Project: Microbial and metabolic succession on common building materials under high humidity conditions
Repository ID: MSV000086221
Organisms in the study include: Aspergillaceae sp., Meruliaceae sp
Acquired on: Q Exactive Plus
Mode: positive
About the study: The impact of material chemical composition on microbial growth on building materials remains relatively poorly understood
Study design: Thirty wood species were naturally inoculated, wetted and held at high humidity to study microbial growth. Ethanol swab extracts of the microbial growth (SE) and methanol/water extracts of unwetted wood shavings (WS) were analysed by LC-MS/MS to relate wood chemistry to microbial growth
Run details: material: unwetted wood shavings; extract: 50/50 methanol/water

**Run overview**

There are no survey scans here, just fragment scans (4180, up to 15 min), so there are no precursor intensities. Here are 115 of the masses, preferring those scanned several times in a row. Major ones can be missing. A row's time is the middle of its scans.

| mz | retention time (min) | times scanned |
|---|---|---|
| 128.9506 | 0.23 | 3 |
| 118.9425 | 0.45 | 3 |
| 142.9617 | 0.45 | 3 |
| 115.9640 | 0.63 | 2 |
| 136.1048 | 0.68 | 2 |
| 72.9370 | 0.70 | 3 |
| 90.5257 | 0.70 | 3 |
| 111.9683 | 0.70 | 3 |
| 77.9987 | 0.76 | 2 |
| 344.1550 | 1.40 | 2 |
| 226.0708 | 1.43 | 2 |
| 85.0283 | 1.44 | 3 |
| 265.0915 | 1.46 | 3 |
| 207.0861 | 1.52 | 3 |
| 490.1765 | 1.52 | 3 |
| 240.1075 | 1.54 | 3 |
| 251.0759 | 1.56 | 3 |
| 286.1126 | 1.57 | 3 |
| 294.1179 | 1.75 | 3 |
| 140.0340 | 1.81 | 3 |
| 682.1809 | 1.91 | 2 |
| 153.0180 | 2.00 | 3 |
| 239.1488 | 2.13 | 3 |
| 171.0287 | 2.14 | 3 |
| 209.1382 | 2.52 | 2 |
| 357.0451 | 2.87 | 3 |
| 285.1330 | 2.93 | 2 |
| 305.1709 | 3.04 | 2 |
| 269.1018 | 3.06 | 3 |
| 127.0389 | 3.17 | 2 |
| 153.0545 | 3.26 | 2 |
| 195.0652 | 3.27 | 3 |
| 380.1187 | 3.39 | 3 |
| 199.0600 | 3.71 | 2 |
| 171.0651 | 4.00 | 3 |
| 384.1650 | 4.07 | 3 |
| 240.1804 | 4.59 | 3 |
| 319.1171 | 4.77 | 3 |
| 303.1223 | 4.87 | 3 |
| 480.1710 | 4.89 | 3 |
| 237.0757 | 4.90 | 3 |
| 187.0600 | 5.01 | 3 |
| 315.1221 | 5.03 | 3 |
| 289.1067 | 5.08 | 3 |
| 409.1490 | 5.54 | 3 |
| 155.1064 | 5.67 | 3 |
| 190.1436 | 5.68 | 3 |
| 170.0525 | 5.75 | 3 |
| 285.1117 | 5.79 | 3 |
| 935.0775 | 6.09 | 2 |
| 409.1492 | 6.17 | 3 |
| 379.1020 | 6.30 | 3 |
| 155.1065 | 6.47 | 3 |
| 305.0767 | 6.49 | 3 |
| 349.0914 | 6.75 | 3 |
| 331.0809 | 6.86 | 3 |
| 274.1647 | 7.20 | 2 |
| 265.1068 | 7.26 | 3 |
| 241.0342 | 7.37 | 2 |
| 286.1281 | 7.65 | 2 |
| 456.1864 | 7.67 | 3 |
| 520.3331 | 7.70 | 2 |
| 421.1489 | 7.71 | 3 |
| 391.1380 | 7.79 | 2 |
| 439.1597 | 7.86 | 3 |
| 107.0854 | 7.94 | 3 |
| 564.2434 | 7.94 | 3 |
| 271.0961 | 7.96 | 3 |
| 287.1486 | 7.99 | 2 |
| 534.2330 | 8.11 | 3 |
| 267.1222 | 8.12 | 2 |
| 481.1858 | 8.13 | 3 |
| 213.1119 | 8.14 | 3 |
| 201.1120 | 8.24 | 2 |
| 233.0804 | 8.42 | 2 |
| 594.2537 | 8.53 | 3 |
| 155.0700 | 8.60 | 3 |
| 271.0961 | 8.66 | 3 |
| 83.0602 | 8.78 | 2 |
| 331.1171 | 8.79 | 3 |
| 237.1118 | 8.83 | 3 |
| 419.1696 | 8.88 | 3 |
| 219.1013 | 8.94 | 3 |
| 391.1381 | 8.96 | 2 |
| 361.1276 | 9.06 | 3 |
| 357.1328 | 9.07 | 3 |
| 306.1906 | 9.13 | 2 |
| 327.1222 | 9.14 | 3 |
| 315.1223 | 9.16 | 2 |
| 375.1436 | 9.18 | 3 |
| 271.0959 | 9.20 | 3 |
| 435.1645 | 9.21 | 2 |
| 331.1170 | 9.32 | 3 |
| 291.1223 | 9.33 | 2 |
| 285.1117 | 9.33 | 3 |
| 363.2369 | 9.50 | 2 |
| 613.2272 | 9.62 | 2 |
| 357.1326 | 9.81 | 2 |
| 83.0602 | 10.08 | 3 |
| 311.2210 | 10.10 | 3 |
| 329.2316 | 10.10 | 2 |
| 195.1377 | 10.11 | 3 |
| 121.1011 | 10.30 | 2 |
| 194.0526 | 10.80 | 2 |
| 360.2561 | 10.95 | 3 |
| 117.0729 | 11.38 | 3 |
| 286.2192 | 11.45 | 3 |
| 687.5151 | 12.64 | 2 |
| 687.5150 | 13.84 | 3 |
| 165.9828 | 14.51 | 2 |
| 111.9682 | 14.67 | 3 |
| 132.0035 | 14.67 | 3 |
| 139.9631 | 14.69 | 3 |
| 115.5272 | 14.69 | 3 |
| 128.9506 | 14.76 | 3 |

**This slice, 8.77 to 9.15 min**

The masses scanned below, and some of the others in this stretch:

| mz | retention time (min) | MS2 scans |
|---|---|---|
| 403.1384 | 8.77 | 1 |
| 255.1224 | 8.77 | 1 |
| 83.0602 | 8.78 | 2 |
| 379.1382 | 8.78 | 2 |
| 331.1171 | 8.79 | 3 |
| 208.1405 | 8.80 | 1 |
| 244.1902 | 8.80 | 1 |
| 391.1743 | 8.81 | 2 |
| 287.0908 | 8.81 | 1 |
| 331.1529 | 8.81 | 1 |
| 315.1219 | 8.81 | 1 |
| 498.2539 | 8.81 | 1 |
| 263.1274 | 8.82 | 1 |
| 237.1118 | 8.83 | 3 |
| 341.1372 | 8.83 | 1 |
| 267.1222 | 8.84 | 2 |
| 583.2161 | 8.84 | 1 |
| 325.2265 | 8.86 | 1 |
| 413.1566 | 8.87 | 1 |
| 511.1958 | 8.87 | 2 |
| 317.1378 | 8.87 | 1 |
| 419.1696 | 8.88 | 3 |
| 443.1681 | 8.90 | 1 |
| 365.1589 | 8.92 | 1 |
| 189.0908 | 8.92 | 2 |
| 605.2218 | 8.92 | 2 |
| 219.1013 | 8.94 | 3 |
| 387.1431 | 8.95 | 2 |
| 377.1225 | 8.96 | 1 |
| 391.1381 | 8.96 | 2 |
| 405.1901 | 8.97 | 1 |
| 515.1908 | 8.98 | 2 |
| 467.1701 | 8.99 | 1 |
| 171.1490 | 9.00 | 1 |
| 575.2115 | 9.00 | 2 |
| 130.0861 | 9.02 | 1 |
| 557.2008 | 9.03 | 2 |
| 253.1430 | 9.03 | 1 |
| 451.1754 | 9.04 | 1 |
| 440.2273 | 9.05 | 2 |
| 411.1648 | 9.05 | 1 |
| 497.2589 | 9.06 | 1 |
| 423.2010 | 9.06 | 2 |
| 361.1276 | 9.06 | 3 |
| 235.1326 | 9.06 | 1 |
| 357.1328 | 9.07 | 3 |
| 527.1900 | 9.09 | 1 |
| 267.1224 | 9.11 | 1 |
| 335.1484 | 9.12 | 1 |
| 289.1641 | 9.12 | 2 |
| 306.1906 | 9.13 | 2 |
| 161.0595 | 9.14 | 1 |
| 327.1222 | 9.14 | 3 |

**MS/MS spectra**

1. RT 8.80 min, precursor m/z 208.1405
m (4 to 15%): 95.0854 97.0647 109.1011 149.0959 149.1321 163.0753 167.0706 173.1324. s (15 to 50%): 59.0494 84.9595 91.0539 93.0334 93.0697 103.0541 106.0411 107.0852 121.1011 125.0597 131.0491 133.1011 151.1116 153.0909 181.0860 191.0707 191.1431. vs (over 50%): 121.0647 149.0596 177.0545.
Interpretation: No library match. No formula scored well. Small ions: 109.1011 C8H13+, 97.0647 C6H9O+, 95.0854 C7H11+, 59.0494 C3H7O+.

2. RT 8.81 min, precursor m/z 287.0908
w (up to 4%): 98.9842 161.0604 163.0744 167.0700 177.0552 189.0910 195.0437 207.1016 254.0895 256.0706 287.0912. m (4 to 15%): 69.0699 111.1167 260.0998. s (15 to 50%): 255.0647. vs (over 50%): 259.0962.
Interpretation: The ion is C16H15O5+.
Annotated peaks:
  69.0699 = C5H9+
  255.0647 = C15H11O4+ (CH4O lost)
  259.0962 = C15H15O4+ (CO lost)
  287.0912 = C16H15O5+ precursor

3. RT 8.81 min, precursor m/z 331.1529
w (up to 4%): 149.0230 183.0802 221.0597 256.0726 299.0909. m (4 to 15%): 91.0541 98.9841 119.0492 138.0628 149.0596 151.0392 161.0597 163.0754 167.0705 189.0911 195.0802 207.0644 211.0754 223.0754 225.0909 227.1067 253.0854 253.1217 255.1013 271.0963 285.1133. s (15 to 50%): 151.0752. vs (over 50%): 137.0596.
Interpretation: C19H23O5+; most likely C19H22O5 as [M+H]+. No structure assigned.
Annotated peaks:
  91.0541 = C7H7+
  119.0492 = C8H7O+
  137.0596 = C8H9O2+
  149.0596 = C9H9O2+
  151.0392 = C8H7O3+
  151.0752 = C9H11O2+
  161.0597 = C10H9O2+
  163.0754 = C10H11O2+
  167.0705 = C9H11O3+
  189.0911 = C12H13O2+
  195.0802 = C14H11O+
  207.0644 = C11H11O4+
  211.0754 = C14H11O2+
  225.0909 = C15H13O2+
  227.1067 = C15H15O2+
  253.0854 = C16H13O3+
  253.1217 = C17H17O2+ (C2H6O3 lost)
  255.1013 = C16H15O3+ (C3H8O2 lost)
  271.0963 = C16H15O4+ (C3H8O lost)
  285.1133 = C17H17O4+ (C2H6O lost)

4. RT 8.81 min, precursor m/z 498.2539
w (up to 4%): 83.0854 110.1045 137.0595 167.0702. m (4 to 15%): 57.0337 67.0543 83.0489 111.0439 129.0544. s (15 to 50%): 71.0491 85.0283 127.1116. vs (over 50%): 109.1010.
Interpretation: Tentative composition C21H40NO12+.
Annotated peaks:
  57.0337 = C3H5O+
  67.0543 = C5H7+
  71.0491 = C4H7O+
  83.0489 = C5H7O+
  85.0283 = C4H5O2+
  109.1010 = C8H13+
  111.0439 = C6H7O2+
  127.1116 = C8H15O+
  129.0544 = C6H9O3+

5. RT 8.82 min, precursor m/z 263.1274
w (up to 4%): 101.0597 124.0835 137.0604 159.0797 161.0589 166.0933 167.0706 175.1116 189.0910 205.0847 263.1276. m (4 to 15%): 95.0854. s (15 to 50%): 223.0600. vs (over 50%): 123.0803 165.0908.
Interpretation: C15H19O4+; most likely C15H18O4 as [M+H]+. No structure assigned.
Annotated peaks:
  95.0854 = C7H11+
  123.0803 = C8H11O+
  165.0908 = C10H13O2+ (C5H6O2 lost)
  263.1276 = C15H19O4+ precursor

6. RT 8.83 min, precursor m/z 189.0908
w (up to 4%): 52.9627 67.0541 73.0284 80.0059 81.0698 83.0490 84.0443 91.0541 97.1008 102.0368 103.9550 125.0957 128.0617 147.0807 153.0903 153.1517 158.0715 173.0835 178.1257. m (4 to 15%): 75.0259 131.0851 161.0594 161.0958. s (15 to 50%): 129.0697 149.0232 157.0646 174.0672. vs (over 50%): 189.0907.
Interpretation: The ion is C12H13O2+. May be an in-source fragment.
Annotated peaks:
  129.0697 = C10H9+ (C2H4O2 lost)
  131.0851 = C10H11+ (C2H2O2 lost)
  157.0646 = C11H9O+ (CH4O lost)
  161.0594 = C10H9O2+ (C2H4 lost)
  161.0958 = C11H13O+ (CO lost)
  174.0672 = C11H10O2+•
  189.0907 = C12H13O2+ precursor

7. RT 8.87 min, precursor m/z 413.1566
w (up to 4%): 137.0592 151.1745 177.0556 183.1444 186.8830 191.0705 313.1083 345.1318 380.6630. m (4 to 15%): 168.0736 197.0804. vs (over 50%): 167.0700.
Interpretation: Tentative composition C21H26NaO7+.
Annotated peaks:
  167.0700 = C9H11O3+
  197.0804 = C10H13O4+

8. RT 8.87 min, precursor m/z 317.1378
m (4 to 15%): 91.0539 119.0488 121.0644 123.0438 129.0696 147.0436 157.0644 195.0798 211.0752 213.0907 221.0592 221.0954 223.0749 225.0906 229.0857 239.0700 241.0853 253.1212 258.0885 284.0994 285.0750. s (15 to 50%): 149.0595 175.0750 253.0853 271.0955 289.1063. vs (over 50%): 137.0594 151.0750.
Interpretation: The ion is C18H21O5+.
Annotated peaks:
  91.0539 = C7H7+
  119.0488 = C8H7O+
  121.0644 = C8H9O+
  123.0438 = C7H7O2+
  129.0696 = C10H9+
  137.0594 = C8H9O2+
  147.0436 = C9H7O2+
  149.0595 = C9H9O2+
  151.0750 = C9H11O2+
  157.0644 = C11H9O+
  175.0750 = C11H11O2+
  195.0798 = C14H11O+
  211.0752 = C14H11O2+
  213.0907 = C14H13O2+
  221.0592 = C15H9O2+
  221.0954 = C16H13O+
  223.0749 = C15H11O2+
  225.0906 = C15H13O2+ (C3H8O3 lost)
  229.0857 = C14H13O3+ (C4H8O2 lost)
  239.0700 = C15H11O3+
  241.0853 = C15H13O3+ (C3H8O2 lost)
  253.0853 = C16H13O3+
  253.1212 = C17H17O2+ (CH2O2 + H2O lost)
  271.0955 = C16H15O4+ (C2H6O lost)
  289.1063 = C16H17O5+ (C2H4 lost)

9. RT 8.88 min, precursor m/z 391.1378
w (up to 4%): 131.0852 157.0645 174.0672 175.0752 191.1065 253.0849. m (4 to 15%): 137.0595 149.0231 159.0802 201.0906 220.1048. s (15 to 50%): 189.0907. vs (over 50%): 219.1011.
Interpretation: C20H23O8+; most likely C20H22O8 as [M+H]+. No structure assigned.
Annotated peaks:
  137.0595 = C8H9O2+
  149.0231 = C8H5O3+
  159.0802 = C11H11O+
  189.0907 = C12H13O2+
  201.0906 = C13H13O2+
  219.1011 = C13H15O3+

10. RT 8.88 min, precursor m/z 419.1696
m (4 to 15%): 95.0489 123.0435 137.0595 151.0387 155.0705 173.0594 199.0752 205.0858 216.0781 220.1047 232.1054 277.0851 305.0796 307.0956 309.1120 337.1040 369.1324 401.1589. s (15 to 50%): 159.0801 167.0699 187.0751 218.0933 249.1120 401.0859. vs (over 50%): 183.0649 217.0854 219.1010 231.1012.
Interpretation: C22H27O8+; most likely C22H26O8 as [M+H]+. No structure assigned.
Annotated peaks:
  95.0489 = C6H7O+
  123.0435 = C7H7O2+
  137.0595 = C8H9O2+
  151.0387 = C8H7O3+
  155.0705 = C8H11O3+
  159.0801 = C11H11O+
  167.0699 = C9H11O3+
  173.0594 = C11H9O2+
  183.0649 = C9H11O4+
  187.0751 = C12H11O2+
  199.0752 = C13H11O2+
  205.0858 = C12H13O3+
  217.0854 = C13H13O3+
  218.0933 = C13H14O3+•
  219.1010 = C13H15O3+
  231.1012 = C14H15O3+
  249.1120 = C14H17O4+
  305.0796 = C19H13O4+
  307.0956 = C19H15O4+
  309.1120 = C19H17O4+
  369.1324 = C21H21O6+
  401.1589 = C22H25O7+ (H2O lost)

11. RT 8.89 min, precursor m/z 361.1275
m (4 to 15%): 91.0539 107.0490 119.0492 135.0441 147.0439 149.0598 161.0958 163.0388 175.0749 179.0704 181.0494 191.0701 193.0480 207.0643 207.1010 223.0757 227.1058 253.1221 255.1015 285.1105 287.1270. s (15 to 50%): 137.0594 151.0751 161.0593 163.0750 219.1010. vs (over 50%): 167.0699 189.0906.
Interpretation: The ion is C19H21O7+.
Annotated peaks:
  91.0539 = C7H7+
  107.0490 = C7H7O+
  119.0492 = C8H7O+
  135.0441 = C8H7O2+
  137.0594 = C8H9O2+
  147.0439 = C9H7O2+
  149.0598 = C9H9O2+
  151.0751 = C9H11O2+
  161.0593 = C10H9O2+
  161.0958 = C11H13O+
  163.0388 = C9H7O3+
  163.0750 = C10H11O2+
  167.0699 = C9H11O3+
  175.0749 = C11H11O2+
  179.0704 = C10H11O3+
  181.0494 = C9H9O4+
  189.0906 = C12H13O2+
  191.0701 = C11H11O3+
  207.0643 = C11H11O4+
  207.1010 = C12H15O3+
  219.1010 = C13H15O3+
  223.0757 = C15H11O2+
  227.1058 = C15H15O2+
  253.1221 = C17H17O2+
  255.1015 = C16H15O3+
  285.1105 = C17H17O4+ (C2H4O3 lost)
  287.1270 = C17H19O4+ (C2H2O3 lost)

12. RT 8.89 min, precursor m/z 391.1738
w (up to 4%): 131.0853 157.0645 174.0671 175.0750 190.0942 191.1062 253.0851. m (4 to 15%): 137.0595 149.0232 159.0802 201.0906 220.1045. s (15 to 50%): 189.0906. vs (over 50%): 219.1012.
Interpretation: Tentatively 5-Methoxy-(+)-isolariciresinol, COc1cc2c(cc1O)C(c1cc(OC)c(O)c(OC)c1)C(CO)C(CO)C2 or a related isomer (C21H26O7, [M+H]+). Class: Aryltetralin lignans.
Structure candidates for C21H26O7 [M+H]+, most likely first:
  5-Methoxy-(+)-isolariciresinol, COc1cc2c(cc1O)C(c1cc(OC)c(O)c(OC)c1)C(CO)C(CO)C2, p=0.35
  5'-Methoxylariciresinol, COc1cc(CC2COC(c3cc(OC)c(O)c(OC)c3)C2CO)ccc1O, p=0.04
  8-methoxyisolariciresinol, COc1cc(C2c3c(cc(OC)c(O)c3OC)CC(CO)C2CO)ccc1O, p=0.04
  none of these, p=0.57
Annotated peaks:
  137.0595 = C8H9O2+
  149.0232 = C8H5O3+
  159.0802 = C11H11O+
  189.0906 = C12H13O2+
  201.0906 = C13H13O2+
  219.1012 = C13H15O3+

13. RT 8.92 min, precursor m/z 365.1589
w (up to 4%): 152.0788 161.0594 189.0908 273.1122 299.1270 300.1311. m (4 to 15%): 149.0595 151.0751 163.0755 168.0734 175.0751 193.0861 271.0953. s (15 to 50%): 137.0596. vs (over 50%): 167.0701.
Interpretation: C19H25O7+; most likely C19H24O7 as [M+H]+. No structure assigned.
Structure candidates for C19H24O7 [M+H]+, most likely first:
  COc1cc(CC(CO)c2cc(OC)c(O)c(OC)c2)cc(OC)c1O, p=0.17
  COc1cc(C(O)C(CO)Oc2c(OC)cc(C)cc2OC)ccc1O, p=0.04
  none of these, p=0.79
Annotated peaks:
  137.0596 = C8H9O2+
  149.0595 = C9H9O2+
  151.0751 = C9H11O2+
  163.0755 = C10H11O2+
  167.0701 = C9H11O3+
  175.0751 = C11H11O2+
  193.0861 = C11H13O3+
  271.0953 = C16H15O4+

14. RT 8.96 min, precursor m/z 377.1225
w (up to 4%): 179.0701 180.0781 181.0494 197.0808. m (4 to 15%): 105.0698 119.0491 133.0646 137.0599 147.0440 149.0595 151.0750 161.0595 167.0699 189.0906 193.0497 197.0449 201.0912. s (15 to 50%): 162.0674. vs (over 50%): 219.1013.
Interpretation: C19H21O8+; most likely C19H20O8 as [M+H]+. No structure assigned.
Structure candidates, most likely first:
  COC(=O)c1cc(OC)c2c(c1)OC(c1ccc(O)c(OC)c1)C(CO)O2 as [M+H]+, p=0.13
  COc1cc(C(O)C(CO)Oc2c(OC)cc(C(=O)O)cc2OC)ccc1O as [M+H-H2O]+, p=0.04
  none of these, p=0.83
Annotated peaks:
  105.0698 = C8H9+
  119.0491 = C8H7O+
  133.0646 = C9H9O+
  137.0599 = C8H9O2+
  147.0440 = C9H7O2+
  149.0595 = C9H9O2+
  151.0750 = C9H11O2+
  161.0595 = C10H9O2+
  162.0674 = C10H10O2+•
  167.0699 = C9H11O3+
  189.0906 = C12H13O2+
  193.0497 = C10H9O4+
  197.0449 = C9H9O5+
  201.0912 = C13H13O2+
  219.1013 = C13H15O3+

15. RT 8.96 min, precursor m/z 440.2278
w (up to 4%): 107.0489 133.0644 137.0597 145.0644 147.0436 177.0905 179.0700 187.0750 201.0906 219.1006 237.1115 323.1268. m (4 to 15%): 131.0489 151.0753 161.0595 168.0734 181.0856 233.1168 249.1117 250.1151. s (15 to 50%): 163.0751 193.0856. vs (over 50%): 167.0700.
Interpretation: Tentatively 5,5'-Dimethoxysecoisolariciresinol, COc1cc(CC(CO)C(CO)Cc2cc(OC)c(O)c(OC)c2)cc(OC)c1O (C22H30O8, [M+NH4]+). Class: Dibenzylbutane lignans.
Structure candidates for C22H30O8 [M+NH4]+, most likely first:
  5,5'-Dimethoxysecoisolariciresinol, COc1cc(CC(CO)C(CO)Cc2cc(OC)c(O)c(OC)c2)cc(OC)c1O, p=0.53
  none of these, p=0.47
Annotated peaks:
  131.0489 = C9H7O+
  151.0753 = C9H11O2+
  161.0595 = C10H9O2+
  163.0751 = C10H11O2+
  167.0700 = C9H11O3+
  181.0856 = C10H13O3+
  193.0856 = C11H13O3+
  233.1168 = C14H17O3+
  249.1117 = C14H17O4+

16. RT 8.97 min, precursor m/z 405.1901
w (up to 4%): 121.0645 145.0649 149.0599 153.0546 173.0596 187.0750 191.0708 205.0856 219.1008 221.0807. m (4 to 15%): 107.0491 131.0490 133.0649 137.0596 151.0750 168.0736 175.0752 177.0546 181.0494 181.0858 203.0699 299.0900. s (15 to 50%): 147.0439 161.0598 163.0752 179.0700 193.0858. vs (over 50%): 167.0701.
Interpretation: Appears at about the same time as scan 15, and together they fit one molecule, C22H30O8, as [M+NH4]+ there and [M+H-H2O]+ here. The ion is then C22H29O7+.
Annotated peaks:
  107.0491 = C7H7O+
  131.0490 = C9H7O+
  133.0649 = C9H9O+
  137.0596 = C8H9O2+
  147.0439 = C9H7O2+
  151.0750 = C9H11O2+
  161.0598 = C10H9O2+
  163.0752 = C10H11O2+
  167.0701 = C9H11O3+
  175.0752 = C11H11O2+
  177.0546 = C10H9O3+
  179.0700 = C10H11O3+
  181.0494 = C9H9O4+
  181.0858 = C10H13O3+
  193.0858 = C11H13O3+
  203.0699 = C12H11O3+

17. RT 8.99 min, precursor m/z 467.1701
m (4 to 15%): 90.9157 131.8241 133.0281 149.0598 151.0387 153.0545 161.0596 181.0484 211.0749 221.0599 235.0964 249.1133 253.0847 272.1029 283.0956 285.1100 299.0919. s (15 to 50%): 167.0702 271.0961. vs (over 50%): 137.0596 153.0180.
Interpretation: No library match. Ranked ion formulas (unconfirmed): C27H23N4O4+ 0.11. Small ions: 153.0545 C8H9O3+.

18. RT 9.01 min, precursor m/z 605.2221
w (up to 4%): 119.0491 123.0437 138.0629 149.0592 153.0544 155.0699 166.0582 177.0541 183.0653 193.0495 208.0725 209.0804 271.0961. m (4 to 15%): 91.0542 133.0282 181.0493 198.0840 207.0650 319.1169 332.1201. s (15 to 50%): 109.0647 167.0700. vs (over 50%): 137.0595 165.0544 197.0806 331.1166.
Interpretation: C30H37O13+; most likely C30H36O13 as [M+H]+. No structure assigned.
Annotated peaks:
  91.0542 = C7H7+
  109.0647 = C7H9O+
  133.0282 = C8H5O2+
  137.0595 = C8H9O2+
  165.0544 = C9H9O3+
  167.0700 = C9H11O3+
  181.0493 = C9H9O4+
  197.0806 = C10H13O4+
  207.0650 = C11H11O4+
  319.1169 = C17H19O6+
  331.1166 = C18H19O6+

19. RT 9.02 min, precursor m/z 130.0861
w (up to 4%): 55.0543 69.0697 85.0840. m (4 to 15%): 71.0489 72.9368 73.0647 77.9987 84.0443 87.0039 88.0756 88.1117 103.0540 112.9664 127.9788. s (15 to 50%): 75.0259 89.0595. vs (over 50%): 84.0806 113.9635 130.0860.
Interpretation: C6H12NO2+; most likely C6H11NO2 as [M+H]+. No structure assigned.
Structure candidates for C6H11NO2 [M+H]+, most likely first:
  Pipecolic acid, O=C(O)C1CCCCN1, p=0.11
  cycloleucine, NC1(C(=O)O)CCCC1, p=0.04
  none of these, p=0.85
Annotated peaks:
  71.0489 = C4H7O+ (C2H5NO lost)
  73.0647 = C4H9O+ (C2H3NO lost)
  84.0443 = C4H6NO+ (C2H6O lost)
  84.0806 = C5H10N+ (CH2O2 lost)
  88.0756 = C4H10NO+ (C2H2O lost)
  89.0595 = C4H9O2+ (C2H3N lost)
  130.0860 = C6H12NO2+ precursor

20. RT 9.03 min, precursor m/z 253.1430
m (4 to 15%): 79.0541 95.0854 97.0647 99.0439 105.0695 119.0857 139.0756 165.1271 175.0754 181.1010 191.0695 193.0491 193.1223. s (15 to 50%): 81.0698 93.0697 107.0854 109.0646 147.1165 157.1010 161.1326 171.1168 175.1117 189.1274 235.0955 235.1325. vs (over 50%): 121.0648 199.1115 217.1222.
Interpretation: The ion is C14H21O4+.
Annotated peaks:
  79.0541 = C6H7+
  81.0698 = C6H9+
  93.0697 = C7H9+
  95.0854 = C7H11+
  97.0647 = C6H9O+
  99.0439 = C5H7O2+
  105.0695 = C8H9+
  107.0854 = C8H11+
  109.0646 = C7H9O+
  119.0857 = C9H11+
  121.0648 = C8H9O+
  139.0756 = C8H11O2+
  147.1165 = C11H15+
  157.1010 = C12H13+
  161.1326 = C12H17+ (C2H4O4 lost)
  165.1271 = C11H17O+ (C3H4O3 lost)
  171.1168 = C13H15+
  175.0754 = C11H11O2+
  175.1117 = C12H15O+ (C2H6O3 lost)
  181.1010 = C14H13+
  189.1274 = C13H17O+ (CH2O2 + H2O lost)
  191.0695 = C11H11O3+
  193.1223 = C12H17O2+ (C2H4O2 lost)
  199.1115 = C14H15O+ (3 H2O lost)
  217.1222 = C14H17O2+ (2 H2O lost)
  235.1325 = C14H19O3+ (H2O lost)

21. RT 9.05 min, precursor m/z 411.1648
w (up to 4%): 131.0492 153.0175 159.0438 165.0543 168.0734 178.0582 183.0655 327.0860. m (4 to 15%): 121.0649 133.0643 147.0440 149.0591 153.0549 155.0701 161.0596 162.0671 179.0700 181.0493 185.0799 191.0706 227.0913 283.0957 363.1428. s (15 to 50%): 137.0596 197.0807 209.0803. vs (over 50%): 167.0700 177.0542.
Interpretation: C20H27O9+; most likely C20H26O9 as [M+H]+. No structure assigned.
Annotated peaks:
  121.0649 = C8H9O+
  133.0643 = C9H9O+
  137.0596 = C8H9O2+
  147.0440 = C9H7O2+
  149.0591 = C9H9O2+
  153.0549 = C8H9O3+
  155.0701 = C8H11O3+
  161.0596 = C10H9O2+
  162.0671 = C10H10O2+•
  167.0700 = C9H11O3+
  177.0542 = C10H9O3+
  179.0700 = C10H11O3+
  181.0493 = C9H9O4+
  185.0799 = C9H13O4+
  191.0706 = C11H11O3+
  197.0807 = C10H13O4+
  209.0803 = C11H13O4+
  227.0913 = C11H15O5+
  283.0957 = C17H15O4+
  363.1428 = C19H23O7+ (CH4O2 lost)

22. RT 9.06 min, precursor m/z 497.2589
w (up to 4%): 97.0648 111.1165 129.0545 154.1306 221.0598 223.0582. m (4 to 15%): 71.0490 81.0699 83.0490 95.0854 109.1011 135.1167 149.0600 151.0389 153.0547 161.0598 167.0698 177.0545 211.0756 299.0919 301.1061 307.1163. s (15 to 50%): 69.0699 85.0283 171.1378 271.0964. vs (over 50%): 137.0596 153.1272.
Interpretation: Tentative composition C22H41O12+.
Annotated peaks:
  69.0699 = C5H9+
  71.0490 = C4H7O+
  81.0699 = C6H9+
  83.0490 = C5H7O+
  85.0283 = C4H5O2+
  95.0854 = C7H11+
  109.1011 = C8H13+
  135.1167 = C10H15+
  137.0596 = C8H9O2+
  149.0600 = C9H9O2+
  151.0389 = C8H7O3+
  153.0547 = C8H9O3+
  153.1272 = C10H17O+
  161.0598 = C10H9O2+
  167.0698 = C9H11O3+
  171.1378 = C10H19O2+
  177.0545 = C10H9O3+
  211.0756 = C14H11O2+
  271.0964 = C16H15O4+

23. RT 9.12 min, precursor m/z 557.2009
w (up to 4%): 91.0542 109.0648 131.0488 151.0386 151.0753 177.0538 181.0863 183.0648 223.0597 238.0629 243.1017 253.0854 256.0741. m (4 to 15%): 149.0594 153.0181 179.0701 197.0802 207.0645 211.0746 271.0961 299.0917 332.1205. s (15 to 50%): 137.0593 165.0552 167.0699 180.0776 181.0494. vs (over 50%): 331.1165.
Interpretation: The ion is C29H33O11+.
Annotated peaks:
  137.0593 = C8H9O2+
  149.0594 = C9H9O2+
  153.0181 = C7H5O4+
  165.0552 = C9H9O3+
  167.0699 = C9H11O3+
  179.0701 = C10H11O3+
  180.0776 = C10H12O3+•
  181.0494 = C9H9O4+
  197.0802 = C10H13O4+
  207.0645 = C11H11O4+
  211.0746 = C14H11O2+
  271.0961 = C16H15O4+
  299.0917 = C17H15O5+
  331.1165 = C18H19O6+

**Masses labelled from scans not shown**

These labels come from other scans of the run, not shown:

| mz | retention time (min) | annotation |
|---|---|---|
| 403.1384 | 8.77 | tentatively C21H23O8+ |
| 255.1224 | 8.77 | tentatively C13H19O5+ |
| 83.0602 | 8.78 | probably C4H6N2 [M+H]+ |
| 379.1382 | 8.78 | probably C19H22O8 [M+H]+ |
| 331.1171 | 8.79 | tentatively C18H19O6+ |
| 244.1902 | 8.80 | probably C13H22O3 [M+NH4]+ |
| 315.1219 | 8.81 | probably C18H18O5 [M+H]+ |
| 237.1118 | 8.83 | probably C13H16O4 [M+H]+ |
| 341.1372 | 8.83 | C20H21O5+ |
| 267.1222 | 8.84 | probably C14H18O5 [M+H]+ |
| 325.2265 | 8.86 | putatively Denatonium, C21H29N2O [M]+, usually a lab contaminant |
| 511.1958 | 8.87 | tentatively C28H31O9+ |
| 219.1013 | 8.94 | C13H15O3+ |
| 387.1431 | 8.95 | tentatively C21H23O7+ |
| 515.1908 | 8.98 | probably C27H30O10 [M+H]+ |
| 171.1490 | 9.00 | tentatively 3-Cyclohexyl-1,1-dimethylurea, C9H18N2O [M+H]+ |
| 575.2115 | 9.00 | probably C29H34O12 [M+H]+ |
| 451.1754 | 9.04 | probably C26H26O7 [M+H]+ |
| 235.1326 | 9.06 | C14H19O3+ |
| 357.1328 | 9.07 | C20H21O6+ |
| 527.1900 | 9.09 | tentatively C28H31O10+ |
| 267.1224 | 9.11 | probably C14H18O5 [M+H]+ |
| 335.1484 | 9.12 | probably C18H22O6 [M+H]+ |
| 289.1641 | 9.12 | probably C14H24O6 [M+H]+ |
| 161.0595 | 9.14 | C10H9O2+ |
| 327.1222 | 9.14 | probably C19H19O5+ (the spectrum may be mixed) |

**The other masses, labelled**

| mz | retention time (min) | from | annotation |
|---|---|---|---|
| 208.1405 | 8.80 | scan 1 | not assigned |
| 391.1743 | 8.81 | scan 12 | tentatively 5-Methoxy-(+)-isolariciresinol or an isomer, C21H26O7 [M+H]+ |
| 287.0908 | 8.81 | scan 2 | C16H15O5+ |
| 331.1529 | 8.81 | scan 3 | probably C19H22O5 [M+H]+ |
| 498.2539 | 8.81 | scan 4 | tentatively C21H40NO12+ |
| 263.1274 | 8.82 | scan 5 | probably C15H18O4 [M+H]+ |
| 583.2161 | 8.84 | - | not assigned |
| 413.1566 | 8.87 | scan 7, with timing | probably [M+Na]+ of the molecule that gives 391.1743 (tentatively 5-Methoxy-(+)-isolariciresinol or an isomer) |
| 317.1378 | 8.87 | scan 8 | C18H21O5+ |
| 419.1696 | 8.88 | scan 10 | probably C22H26O8 [M+H]+ |
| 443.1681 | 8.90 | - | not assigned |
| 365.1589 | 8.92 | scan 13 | probably C19H24O7 [M+H]+ |
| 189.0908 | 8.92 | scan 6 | C12H13O2+ |
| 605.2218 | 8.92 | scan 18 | probably C30H36O13 [M+H]+ |
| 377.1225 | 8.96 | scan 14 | probably C19H20O8 [M+H]+ |
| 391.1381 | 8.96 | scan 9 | probably C20H22O8 [M+H]+ |
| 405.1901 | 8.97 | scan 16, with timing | probably [M+H-H2O]+ of the molecule that gives 440.2273 (tentatively 5,5'-Dimethoxysecoisolariciresinol) |
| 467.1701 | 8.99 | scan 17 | not assigned |
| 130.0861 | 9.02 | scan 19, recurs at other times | probably C6H11NO2 [M+H]+ (perhaps background, or a peak's tail) |
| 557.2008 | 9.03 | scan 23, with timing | probably [M+H-H2O]+ of the molecule that gives 575.2115 (C29H34O12) |
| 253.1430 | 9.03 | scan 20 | C14H21O4+ |
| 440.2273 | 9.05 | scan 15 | tentatively 5,5'-Dimethoxysecoisolariciresinol, C22H30O8 [M+NH4]+ |
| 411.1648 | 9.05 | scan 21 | probably C20H26O9 [M+H]+ |
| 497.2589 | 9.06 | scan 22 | tentatively C22H41O12+ |
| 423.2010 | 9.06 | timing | probably [M+H]+ of the molecule that gives 440.2273 (tentatively 5,5'-Dimethoxysecoisolariciresinol) |
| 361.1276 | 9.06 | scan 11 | C19H21O7+ |
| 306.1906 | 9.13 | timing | probably [M+NH4]+ of the molecule that gives 289.1641 (C14H24O6) |

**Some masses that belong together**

- At 8.81 min, 2 masses probably come from one molecule, tentatively 5-Methoxy-(+)-isolariciresinol or an isomer (C21H26O7): 391.1743 [M+H]+ and 413.1566 [M+Na]+.
- At 9.00 min, 2 masses probably come from one molecule, C29H34O12: 575.2115 [M+H]+ and 557.2008 [M+H-H2O]+.
- At 9.05 min, 3 masses probably come from one molecule, tentatively 5,5'-Dimethoxysecoisolariciresinol (C22H30O8): 440.2273 [M+NH4]+, 423.2010 [M+H]+ and 405.1901 [M+H-H2O]+.
- At 9.12 min, 2 masses probably come from one molecule, C14H24O6: 289.1641 [M+H]+ and 306.1906 [M+NH4]+.